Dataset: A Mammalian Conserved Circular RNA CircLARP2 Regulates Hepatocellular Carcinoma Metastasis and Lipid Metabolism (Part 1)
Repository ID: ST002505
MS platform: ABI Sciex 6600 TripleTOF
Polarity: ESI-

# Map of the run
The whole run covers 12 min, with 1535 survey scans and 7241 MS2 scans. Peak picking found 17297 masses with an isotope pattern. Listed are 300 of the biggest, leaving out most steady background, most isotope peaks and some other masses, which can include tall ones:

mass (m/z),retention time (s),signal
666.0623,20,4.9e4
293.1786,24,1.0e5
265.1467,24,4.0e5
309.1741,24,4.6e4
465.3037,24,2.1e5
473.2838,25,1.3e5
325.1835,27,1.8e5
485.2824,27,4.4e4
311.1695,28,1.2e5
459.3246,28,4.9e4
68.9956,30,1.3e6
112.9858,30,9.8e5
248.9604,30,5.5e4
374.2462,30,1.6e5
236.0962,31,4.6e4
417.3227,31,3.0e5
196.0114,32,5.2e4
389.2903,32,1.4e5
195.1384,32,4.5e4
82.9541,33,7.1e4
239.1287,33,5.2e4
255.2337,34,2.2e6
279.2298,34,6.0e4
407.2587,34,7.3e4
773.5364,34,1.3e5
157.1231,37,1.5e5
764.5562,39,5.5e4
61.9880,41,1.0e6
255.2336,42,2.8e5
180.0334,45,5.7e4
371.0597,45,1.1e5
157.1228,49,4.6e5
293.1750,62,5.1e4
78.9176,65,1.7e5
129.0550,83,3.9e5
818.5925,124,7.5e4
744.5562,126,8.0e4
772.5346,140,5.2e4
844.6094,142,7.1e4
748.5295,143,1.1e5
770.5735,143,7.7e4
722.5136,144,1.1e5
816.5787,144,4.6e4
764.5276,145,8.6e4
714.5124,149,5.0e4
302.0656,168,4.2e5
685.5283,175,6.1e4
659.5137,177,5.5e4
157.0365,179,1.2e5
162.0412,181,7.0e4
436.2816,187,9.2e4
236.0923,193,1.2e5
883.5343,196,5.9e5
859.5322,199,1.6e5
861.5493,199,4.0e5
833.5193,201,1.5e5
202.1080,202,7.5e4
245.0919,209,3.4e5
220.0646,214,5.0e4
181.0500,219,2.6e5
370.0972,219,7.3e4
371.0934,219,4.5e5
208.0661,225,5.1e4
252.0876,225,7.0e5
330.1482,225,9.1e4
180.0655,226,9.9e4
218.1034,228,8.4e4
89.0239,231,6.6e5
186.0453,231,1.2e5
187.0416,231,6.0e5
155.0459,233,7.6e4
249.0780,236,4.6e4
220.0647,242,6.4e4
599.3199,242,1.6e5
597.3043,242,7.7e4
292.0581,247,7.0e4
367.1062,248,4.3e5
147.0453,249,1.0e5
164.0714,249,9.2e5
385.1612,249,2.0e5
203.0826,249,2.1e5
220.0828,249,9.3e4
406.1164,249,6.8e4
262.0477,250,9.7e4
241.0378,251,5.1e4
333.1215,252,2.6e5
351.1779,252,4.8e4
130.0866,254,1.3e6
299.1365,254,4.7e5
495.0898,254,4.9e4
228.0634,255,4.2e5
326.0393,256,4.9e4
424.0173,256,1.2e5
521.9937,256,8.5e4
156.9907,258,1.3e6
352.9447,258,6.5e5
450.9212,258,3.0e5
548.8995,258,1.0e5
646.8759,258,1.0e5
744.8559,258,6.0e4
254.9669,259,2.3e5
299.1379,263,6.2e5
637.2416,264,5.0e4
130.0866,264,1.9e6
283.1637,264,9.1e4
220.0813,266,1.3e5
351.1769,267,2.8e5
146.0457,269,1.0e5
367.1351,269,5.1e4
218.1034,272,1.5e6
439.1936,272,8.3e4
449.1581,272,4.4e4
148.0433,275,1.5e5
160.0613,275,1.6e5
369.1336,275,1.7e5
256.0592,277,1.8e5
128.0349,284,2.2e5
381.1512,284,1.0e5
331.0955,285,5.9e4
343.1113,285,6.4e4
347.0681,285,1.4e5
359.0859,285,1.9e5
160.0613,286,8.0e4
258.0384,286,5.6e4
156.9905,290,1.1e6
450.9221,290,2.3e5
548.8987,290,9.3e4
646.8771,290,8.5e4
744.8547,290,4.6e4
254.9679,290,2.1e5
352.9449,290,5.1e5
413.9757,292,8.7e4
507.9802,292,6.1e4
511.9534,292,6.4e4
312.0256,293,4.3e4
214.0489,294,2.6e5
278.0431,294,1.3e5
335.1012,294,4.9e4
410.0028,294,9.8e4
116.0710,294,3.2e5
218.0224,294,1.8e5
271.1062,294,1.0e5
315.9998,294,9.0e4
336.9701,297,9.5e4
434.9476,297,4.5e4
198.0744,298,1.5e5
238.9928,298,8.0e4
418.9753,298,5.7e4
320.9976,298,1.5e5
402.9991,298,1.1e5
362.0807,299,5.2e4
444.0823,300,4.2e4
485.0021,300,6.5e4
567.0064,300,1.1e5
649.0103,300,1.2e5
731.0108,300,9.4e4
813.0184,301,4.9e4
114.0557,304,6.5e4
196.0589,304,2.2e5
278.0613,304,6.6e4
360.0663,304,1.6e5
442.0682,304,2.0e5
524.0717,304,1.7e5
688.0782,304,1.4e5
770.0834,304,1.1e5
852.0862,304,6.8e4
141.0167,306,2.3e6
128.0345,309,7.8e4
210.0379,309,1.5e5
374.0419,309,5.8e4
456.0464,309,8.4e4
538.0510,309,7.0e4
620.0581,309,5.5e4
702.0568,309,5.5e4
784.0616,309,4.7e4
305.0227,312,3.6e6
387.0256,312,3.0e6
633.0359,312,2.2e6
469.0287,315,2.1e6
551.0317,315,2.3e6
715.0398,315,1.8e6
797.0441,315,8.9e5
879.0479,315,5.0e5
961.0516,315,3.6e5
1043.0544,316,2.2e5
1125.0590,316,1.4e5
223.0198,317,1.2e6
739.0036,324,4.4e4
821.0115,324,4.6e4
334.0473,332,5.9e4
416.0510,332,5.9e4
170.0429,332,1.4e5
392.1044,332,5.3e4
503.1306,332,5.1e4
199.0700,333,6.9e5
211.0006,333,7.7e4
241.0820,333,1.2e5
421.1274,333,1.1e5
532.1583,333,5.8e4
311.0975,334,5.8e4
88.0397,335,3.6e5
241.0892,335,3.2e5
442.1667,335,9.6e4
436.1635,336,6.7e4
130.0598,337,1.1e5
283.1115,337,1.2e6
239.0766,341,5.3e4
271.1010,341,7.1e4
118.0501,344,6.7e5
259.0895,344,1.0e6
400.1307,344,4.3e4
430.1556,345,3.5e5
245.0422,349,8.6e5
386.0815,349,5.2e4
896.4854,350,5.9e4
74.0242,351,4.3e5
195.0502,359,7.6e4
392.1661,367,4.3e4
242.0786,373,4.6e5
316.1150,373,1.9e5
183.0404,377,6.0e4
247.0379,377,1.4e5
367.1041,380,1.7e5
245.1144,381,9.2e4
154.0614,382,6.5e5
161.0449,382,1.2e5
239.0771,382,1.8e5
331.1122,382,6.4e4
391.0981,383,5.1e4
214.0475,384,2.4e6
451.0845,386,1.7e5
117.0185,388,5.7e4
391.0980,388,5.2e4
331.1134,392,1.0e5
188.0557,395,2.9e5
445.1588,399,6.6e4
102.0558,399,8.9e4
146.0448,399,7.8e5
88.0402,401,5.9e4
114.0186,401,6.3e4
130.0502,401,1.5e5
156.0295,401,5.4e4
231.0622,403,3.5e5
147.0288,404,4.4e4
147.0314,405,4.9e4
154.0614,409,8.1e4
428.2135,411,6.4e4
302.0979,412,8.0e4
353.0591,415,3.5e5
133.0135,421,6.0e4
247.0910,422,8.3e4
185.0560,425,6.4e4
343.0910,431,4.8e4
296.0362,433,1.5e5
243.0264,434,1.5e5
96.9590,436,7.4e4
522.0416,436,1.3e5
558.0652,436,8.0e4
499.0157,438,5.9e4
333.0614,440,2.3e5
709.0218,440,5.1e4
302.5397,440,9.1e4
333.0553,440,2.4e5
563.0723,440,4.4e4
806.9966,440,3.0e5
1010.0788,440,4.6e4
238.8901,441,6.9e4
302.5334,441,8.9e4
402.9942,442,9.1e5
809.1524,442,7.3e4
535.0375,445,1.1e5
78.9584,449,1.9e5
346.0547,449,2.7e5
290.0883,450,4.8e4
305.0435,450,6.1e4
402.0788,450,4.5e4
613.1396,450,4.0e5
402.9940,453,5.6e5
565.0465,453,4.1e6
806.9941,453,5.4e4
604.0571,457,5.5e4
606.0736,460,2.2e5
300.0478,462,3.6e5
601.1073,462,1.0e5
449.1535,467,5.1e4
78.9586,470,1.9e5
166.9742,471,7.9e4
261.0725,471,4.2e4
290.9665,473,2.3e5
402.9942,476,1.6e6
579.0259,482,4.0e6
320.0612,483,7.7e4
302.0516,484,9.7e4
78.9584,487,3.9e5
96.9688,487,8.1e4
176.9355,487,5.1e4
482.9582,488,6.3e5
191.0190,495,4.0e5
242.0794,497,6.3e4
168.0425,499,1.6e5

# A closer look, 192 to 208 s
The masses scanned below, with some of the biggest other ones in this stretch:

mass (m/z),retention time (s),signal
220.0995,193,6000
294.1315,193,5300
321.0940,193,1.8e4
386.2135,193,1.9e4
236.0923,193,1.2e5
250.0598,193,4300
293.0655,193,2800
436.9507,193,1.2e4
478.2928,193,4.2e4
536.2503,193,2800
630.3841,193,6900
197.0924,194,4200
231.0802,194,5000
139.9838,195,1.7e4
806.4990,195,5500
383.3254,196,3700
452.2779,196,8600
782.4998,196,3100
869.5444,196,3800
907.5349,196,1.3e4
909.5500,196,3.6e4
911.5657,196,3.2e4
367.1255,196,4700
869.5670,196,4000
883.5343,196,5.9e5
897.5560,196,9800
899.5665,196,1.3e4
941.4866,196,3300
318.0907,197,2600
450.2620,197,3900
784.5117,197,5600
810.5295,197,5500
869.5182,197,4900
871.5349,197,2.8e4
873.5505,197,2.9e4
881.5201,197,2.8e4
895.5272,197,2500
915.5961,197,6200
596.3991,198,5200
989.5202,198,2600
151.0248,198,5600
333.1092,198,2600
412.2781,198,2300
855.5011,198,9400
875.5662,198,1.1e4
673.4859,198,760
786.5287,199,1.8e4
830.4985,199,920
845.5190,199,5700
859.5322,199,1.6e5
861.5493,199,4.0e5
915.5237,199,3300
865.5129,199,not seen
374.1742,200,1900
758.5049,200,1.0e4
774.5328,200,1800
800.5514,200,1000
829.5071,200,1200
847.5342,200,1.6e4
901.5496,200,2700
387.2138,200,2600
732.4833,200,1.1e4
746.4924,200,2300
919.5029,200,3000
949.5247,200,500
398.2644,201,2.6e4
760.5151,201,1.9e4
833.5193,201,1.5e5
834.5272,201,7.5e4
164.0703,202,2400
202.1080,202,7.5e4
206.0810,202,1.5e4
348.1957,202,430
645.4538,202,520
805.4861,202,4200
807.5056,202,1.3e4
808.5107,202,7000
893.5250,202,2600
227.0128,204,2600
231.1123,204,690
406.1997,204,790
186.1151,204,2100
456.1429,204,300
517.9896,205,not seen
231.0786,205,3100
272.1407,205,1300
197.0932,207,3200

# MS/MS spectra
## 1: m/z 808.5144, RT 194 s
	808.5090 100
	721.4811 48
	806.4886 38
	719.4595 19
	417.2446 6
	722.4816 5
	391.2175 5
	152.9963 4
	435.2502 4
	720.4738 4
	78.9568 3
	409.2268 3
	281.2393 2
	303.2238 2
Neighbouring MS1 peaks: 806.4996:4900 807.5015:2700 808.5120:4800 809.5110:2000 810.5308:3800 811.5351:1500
C44H75NO10P-; most likely C44H76NO10P as [M-H]-. No structure assigned.

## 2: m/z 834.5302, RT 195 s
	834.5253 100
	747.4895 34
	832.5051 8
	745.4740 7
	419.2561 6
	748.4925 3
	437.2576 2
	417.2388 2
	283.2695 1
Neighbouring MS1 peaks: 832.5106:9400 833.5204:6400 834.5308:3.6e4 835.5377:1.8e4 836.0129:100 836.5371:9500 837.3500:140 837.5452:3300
The ion is C46H77NO10P-.

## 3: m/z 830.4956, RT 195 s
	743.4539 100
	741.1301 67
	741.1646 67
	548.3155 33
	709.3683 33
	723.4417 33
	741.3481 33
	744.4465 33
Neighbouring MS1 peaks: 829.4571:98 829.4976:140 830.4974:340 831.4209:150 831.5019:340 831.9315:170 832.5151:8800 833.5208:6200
Best ion formula, uncertain: C44H74NNaO10P-. This ion alone may not settle the call. The spectrum may be mixed.

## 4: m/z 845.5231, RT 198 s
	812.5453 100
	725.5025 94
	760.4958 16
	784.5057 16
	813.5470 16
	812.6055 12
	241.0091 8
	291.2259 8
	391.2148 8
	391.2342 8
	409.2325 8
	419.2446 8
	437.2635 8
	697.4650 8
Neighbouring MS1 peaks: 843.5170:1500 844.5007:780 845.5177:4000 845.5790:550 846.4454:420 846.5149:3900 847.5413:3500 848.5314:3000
Best ion formula, uncertain: C44H78O13P-. This scan alone may not settle the call.

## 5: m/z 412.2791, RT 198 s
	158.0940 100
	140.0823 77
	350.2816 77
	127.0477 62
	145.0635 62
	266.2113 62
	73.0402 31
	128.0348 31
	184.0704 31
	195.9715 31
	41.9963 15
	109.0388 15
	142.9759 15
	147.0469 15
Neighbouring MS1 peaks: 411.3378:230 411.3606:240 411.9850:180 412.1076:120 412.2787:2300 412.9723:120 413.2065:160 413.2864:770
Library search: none. Formula: undetermined. Fragments with one fitting formula: 128.0348 C5H6NO3-, 73.0402 C2H5N2O-.

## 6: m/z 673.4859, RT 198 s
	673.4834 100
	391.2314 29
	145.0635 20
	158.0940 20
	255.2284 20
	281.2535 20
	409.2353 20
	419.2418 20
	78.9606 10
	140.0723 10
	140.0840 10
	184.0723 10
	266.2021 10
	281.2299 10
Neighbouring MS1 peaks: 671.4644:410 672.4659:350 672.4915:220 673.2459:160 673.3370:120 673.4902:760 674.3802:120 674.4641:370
Best ion formula, uncertain: C37H70O8P-. This scan alone may not settle the call.

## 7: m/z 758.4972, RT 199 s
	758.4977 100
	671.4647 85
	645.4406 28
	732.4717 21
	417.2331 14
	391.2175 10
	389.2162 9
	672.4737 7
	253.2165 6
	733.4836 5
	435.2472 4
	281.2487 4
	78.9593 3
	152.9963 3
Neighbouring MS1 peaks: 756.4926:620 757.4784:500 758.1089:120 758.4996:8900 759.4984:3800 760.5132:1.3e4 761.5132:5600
A weak lead: PS 34:2, C40H74NO10P, [M-H]-. This scan alone may not settle the call. Confidence 0.69.
Peak assignments:
758.4977 C40H73NO10P- (precursor)
671.4647 C37H68O8P-
281.2487 C18H33O2-
253.2165 C16H29O2-

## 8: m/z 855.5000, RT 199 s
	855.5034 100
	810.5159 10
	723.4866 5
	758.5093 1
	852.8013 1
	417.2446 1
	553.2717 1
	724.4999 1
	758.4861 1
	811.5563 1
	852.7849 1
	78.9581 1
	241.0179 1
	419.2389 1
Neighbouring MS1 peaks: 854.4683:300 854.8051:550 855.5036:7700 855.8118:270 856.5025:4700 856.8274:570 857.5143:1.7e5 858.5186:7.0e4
Best ion formula, uncertain: C45H76O13P-.

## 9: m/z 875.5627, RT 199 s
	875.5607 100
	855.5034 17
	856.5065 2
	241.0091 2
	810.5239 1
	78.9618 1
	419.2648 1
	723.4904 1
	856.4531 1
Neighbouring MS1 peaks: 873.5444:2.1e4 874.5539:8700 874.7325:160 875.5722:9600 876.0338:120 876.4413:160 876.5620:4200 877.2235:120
Best ion formula, uncertain: C46H84O13P-.

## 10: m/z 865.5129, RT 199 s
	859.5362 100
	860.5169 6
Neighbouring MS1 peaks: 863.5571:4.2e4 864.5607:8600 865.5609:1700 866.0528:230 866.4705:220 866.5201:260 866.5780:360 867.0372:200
Best ion formula, uncertain: C43H78O15P-. This ion alone may not settle the call. Much of the strong signal is not assigned to this ion.

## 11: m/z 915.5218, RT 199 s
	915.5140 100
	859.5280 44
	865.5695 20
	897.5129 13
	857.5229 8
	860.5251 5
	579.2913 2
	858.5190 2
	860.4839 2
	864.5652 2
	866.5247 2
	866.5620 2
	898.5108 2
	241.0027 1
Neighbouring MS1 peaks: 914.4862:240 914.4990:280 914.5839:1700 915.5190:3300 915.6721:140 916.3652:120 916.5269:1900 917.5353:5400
Best ion formula, uncertain: C45H81NaO15P-. This ion alone may not settle the call. Confidence 0.69.
Peak assignments:
915.5140 C45H81NaO15P- (precursor)
897.5129 C45H79NaO14P-

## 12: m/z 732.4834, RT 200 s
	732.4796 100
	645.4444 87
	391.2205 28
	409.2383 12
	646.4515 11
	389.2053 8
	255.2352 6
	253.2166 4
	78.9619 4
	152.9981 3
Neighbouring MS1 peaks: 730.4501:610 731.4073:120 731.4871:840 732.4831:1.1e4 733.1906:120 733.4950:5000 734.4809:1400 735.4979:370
The ion is C38H71NO10P-.

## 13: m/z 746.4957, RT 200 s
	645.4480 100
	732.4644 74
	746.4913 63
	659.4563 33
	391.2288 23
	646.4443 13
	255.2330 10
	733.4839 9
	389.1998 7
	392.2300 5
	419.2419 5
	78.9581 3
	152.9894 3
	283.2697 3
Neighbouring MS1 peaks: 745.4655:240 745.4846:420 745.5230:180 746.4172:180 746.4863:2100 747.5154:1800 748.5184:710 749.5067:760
Likely the lipid PS 33:1 (C39H74NO10P, [M-H]-). Confidence 0.75.
Peak assignments:
746.4913 C39H73NO10P- (precursor)
646.4443 C34H65NO8P-
645.4480 C35H66O8P-
419.2419 C17H40O9P-
391.2288 C26H31O3-
255.2330 C16H31O2-

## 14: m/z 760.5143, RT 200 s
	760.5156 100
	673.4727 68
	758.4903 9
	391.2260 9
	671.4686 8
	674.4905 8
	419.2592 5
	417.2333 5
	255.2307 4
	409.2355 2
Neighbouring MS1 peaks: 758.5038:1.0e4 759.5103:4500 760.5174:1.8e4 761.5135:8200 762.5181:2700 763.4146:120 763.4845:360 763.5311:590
The ion is C40H75NO10P-.

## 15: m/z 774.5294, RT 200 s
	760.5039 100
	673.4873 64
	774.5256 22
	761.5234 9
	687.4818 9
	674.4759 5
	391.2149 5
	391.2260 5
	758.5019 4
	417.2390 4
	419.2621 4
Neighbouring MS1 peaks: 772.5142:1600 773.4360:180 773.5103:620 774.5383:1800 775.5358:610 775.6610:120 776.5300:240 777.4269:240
Best ion formula, uncertain: C41H77NO10P-. Much of the strong signal is not assigned to this ion.

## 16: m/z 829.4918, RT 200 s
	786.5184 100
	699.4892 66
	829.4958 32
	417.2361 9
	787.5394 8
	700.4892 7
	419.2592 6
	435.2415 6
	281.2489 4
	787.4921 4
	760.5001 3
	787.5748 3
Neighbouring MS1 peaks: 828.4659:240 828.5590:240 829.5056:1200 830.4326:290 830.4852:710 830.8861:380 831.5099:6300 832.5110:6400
Best ion formula, uncertain: C41H75NaO13P-. This ion alone may not settle the call.

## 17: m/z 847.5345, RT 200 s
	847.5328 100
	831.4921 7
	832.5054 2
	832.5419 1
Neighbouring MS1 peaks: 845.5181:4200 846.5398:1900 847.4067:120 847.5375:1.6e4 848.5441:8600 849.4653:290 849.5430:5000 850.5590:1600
Best ion formula, uncertain: C44H80O13P-. This scan alone may not settle the call.

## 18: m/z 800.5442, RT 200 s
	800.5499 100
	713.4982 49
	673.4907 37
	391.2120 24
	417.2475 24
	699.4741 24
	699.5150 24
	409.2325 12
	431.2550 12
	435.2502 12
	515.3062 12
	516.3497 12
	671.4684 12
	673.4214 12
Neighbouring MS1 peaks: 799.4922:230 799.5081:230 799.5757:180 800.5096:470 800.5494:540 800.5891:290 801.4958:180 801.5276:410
Best ion formula, uncertain: C43H79NO10P-. The spectrum may be mixed.

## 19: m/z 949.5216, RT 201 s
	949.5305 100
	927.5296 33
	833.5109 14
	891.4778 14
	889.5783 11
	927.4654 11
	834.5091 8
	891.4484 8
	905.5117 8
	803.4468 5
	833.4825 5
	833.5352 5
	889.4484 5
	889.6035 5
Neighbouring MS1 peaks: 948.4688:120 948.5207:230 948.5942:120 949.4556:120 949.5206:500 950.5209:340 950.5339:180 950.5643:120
Best ion formula, uncertain: C45H81F3O15P-. This ion alone may not settle the call.

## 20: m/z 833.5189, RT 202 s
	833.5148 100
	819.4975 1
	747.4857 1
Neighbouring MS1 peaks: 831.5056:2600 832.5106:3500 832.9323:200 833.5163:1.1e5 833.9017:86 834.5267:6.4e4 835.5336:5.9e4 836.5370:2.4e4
A weak lead: PI 34:2, C43H79O13P, [M-H]-. This scan alone may not settle the call. Confidence 0.69.
Peak assignments:
833.5148 C43H78O13P- (precursor)
819.4975 C42H76O13P-

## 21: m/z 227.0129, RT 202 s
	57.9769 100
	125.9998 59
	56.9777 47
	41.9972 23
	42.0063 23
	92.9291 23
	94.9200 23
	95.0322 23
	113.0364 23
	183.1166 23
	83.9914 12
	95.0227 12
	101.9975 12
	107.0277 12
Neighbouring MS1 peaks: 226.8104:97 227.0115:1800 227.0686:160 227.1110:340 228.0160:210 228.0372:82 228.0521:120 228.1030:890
The ion is C8H7N2O4S-. This scan alone may not settle the call.

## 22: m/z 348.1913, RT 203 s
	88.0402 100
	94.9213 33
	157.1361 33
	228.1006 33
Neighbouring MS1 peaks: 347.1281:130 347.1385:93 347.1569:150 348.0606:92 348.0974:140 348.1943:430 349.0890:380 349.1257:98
Best ion formula, uncertain: C18H26N3O4-. This scan alone may not settle the call. Confidence 0.75. The spectrum may be mixed.
Peak assignments:
88.0402 C3H6NO2-

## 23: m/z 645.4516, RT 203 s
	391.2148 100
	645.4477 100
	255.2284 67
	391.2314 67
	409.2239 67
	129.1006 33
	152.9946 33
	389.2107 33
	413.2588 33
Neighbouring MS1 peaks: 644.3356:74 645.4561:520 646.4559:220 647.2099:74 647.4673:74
Best ion formula, uncertain: C35H66O8P-.

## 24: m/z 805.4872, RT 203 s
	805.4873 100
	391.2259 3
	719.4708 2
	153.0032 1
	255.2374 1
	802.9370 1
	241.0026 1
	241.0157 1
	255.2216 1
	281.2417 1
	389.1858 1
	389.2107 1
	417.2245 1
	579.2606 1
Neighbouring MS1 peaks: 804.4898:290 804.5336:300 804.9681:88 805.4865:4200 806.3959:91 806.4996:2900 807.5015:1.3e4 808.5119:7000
C41H74O13P-; most likely C41H75O13P as [M-H]-. No structure assigned.

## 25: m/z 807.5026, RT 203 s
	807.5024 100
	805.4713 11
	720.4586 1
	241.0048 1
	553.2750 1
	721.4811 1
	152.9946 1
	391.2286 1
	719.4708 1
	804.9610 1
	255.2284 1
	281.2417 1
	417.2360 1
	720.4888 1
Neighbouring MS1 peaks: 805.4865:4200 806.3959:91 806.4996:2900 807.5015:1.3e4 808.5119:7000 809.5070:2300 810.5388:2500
Best ion formula, uncertain: C41H76O13P-.

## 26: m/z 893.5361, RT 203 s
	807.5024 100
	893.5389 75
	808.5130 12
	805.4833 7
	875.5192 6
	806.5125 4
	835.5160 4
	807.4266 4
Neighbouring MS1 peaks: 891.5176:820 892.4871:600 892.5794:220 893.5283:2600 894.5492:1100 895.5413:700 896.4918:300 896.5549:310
Best ion formula, uncertain: C45H82O15P-. This ion alone may not settle the call. Confidence 0.59.
Peak assignments:
893.5389 C45H82O15P- (precursor)
807.5024 C41H76O13P-
805.4833 C41H74O13P-

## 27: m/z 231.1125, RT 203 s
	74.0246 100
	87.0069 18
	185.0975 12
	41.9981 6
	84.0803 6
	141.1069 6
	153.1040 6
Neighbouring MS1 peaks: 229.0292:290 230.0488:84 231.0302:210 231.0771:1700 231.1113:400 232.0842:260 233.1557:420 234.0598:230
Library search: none. Formula candidates: C13H15N2O2-, score 0.33. Fragments with one fitting formula: 153.1040 C8H13N2O-, 74.0246 C2H4NO2-. The spectrum may be mixed.

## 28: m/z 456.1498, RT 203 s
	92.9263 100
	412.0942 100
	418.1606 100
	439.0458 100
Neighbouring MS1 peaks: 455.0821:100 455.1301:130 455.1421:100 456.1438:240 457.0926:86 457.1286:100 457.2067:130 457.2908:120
Best ion formula, uncertain: C25H22N5O2S-. Much of the strong signal is not assigned to this ion.

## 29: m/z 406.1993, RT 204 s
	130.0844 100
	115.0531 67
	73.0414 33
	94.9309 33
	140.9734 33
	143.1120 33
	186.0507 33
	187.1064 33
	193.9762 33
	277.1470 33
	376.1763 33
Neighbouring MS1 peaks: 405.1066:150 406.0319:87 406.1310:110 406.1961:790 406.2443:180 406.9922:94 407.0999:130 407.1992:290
Best ion formula, uncertain: C20H28N3O6-. This scan alone may not settle the call.

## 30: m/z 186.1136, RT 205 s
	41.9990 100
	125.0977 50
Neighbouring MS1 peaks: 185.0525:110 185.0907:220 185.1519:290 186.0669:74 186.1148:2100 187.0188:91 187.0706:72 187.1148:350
[M-H]- of C9H17NO3; best candidate, uncertain: 9-amino-9-oxononanoic acid, NC(=O)CCCCCCCC(=O)O. Confidence 0.57.
Chance of each structure for C9H17NO3 [M-H]-:
57% 9-amino-9-oxononanoic acid, NC(=O)CCCCCCCC(=O)O
43% none of these
Peak assignments:
125.0977 C8H13O-
41.9990 CNO-

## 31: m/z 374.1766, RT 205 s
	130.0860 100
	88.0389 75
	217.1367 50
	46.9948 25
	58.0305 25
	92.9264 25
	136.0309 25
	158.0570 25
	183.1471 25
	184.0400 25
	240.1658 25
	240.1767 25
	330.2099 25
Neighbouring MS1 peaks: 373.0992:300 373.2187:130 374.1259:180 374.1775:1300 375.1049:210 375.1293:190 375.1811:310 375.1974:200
C16H28N3O5S-; most likely C16H29N3O5S as [M-H]-. No structure assigned. This scan alone may not settle the call. Confidence 0.90.
Chance of each structure for C16H29N3O5S [M-H]-:
11% CSCCC(NC(C)=O)C(=O)NC(CC(C)C)C(=O)NC(C)C(=O)O (in silico)
4% CCC(C)C(NC(=O)C(CCSC)NC(C)=O)C(=O)NC(C)C(=O)O (in silico)
85% none of these
Peak assignments:
217.1367 C10H21N2OS-
158.0570 C5H8N3O3-
130.0860 C6H12NO2-
58.0305 C2H4NO-
46.9948 CH3S-

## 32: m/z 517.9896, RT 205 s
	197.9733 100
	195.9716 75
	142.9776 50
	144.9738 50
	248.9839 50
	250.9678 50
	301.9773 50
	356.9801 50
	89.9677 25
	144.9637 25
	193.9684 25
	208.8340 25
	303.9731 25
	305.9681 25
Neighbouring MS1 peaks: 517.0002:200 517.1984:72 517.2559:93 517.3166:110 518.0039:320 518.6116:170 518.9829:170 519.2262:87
Reads as inorganic or metal-containing ion. Confidence 0.65.

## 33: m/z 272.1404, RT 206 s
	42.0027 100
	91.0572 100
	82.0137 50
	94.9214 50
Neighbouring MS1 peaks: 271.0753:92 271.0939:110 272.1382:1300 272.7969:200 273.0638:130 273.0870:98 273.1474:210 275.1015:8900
Best ion formula, uncertain: C15H18N3O2-. Much of the strong signal is not assigned to this ion.

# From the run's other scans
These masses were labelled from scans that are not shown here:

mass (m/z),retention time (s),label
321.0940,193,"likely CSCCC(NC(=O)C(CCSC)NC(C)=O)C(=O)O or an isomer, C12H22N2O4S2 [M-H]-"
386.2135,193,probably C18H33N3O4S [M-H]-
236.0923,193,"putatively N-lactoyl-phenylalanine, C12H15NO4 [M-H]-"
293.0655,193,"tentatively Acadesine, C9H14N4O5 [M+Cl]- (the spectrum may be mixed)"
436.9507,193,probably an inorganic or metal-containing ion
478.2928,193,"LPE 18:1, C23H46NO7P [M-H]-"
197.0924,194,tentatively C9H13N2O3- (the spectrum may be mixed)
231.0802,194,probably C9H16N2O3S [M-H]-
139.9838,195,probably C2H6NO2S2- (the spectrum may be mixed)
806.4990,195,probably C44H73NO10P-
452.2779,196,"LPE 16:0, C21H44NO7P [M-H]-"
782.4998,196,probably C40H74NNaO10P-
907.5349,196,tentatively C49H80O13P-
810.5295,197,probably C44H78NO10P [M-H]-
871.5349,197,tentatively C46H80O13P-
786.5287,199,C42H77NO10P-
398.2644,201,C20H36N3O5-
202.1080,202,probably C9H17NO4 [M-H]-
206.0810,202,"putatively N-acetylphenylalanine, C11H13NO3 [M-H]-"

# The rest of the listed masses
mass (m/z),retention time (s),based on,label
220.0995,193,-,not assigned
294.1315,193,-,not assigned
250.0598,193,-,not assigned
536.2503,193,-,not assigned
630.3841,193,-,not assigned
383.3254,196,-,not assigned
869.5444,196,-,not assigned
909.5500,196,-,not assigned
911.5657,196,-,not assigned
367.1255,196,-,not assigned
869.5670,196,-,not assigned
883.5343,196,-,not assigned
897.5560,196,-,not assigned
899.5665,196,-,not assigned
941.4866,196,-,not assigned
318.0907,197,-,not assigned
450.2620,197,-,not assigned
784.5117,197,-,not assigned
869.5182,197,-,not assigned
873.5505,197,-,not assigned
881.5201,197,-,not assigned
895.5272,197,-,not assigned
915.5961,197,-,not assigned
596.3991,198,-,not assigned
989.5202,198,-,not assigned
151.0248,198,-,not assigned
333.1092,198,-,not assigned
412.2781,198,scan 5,not assigned
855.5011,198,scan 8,tentatively C45H76O13P-
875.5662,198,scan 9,tentatively C46H84O13P-
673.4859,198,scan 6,tentatively C37H70O8P-
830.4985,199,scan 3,tentatively C44H74NNaO10P- (the spectrum may be mixed)
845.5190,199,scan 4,tentatively C44H78O13P-
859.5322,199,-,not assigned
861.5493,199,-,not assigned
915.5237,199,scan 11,tentatively C45H81NaO15P-
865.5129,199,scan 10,"tentatively C43H78O15P- (the spectrum may be mixed) (not in the survey scan, so doubtful)"
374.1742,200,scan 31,probably C16H29N3O5S [M-H]-
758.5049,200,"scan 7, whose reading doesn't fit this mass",not assigned
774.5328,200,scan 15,tentatively C41H77NO10P- (the spectrum may be mixed)
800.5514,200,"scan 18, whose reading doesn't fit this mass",not assigned
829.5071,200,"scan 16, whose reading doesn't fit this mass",not assigned
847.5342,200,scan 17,tentatively C44H80O13P-
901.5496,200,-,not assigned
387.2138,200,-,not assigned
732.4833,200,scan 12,probably C38H71NO10P-
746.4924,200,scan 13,"likely PS 33:1, C39H74NO10P [M-H]-"
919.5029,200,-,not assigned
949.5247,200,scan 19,tentatively C45H81F3O15P-
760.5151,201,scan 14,probably C40H75NO10P-
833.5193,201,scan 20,"tentatively PI 34:2, C43H79O13P [M-H]-"
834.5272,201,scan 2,probably C46H77NO10P-
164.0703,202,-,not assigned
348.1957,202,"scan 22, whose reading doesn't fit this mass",not assigned
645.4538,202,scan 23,tentatively C35H66O8P-
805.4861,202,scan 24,probably C41H75O13P [M-H]-
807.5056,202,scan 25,tentatively C41H76O13P-
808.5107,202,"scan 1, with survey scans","probably an isotope peak of 807.5056, and not the ion that its scan alone suggests"
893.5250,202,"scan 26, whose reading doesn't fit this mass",not assigned
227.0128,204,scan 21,probably C8H7N2O4S-
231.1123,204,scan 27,not assigned
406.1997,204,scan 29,tentatively C20H28N3O6-
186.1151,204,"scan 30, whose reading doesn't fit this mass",not assigned
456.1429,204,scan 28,tentatively C25H22N5O2S- (the spectrum may be mixed)
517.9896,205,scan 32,"probably an inorganic or metal-containing ion (not in the survey scan, so doubtful)"
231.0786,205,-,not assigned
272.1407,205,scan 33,tentatively C15H18N3O2- (the spectrum may be mixed)
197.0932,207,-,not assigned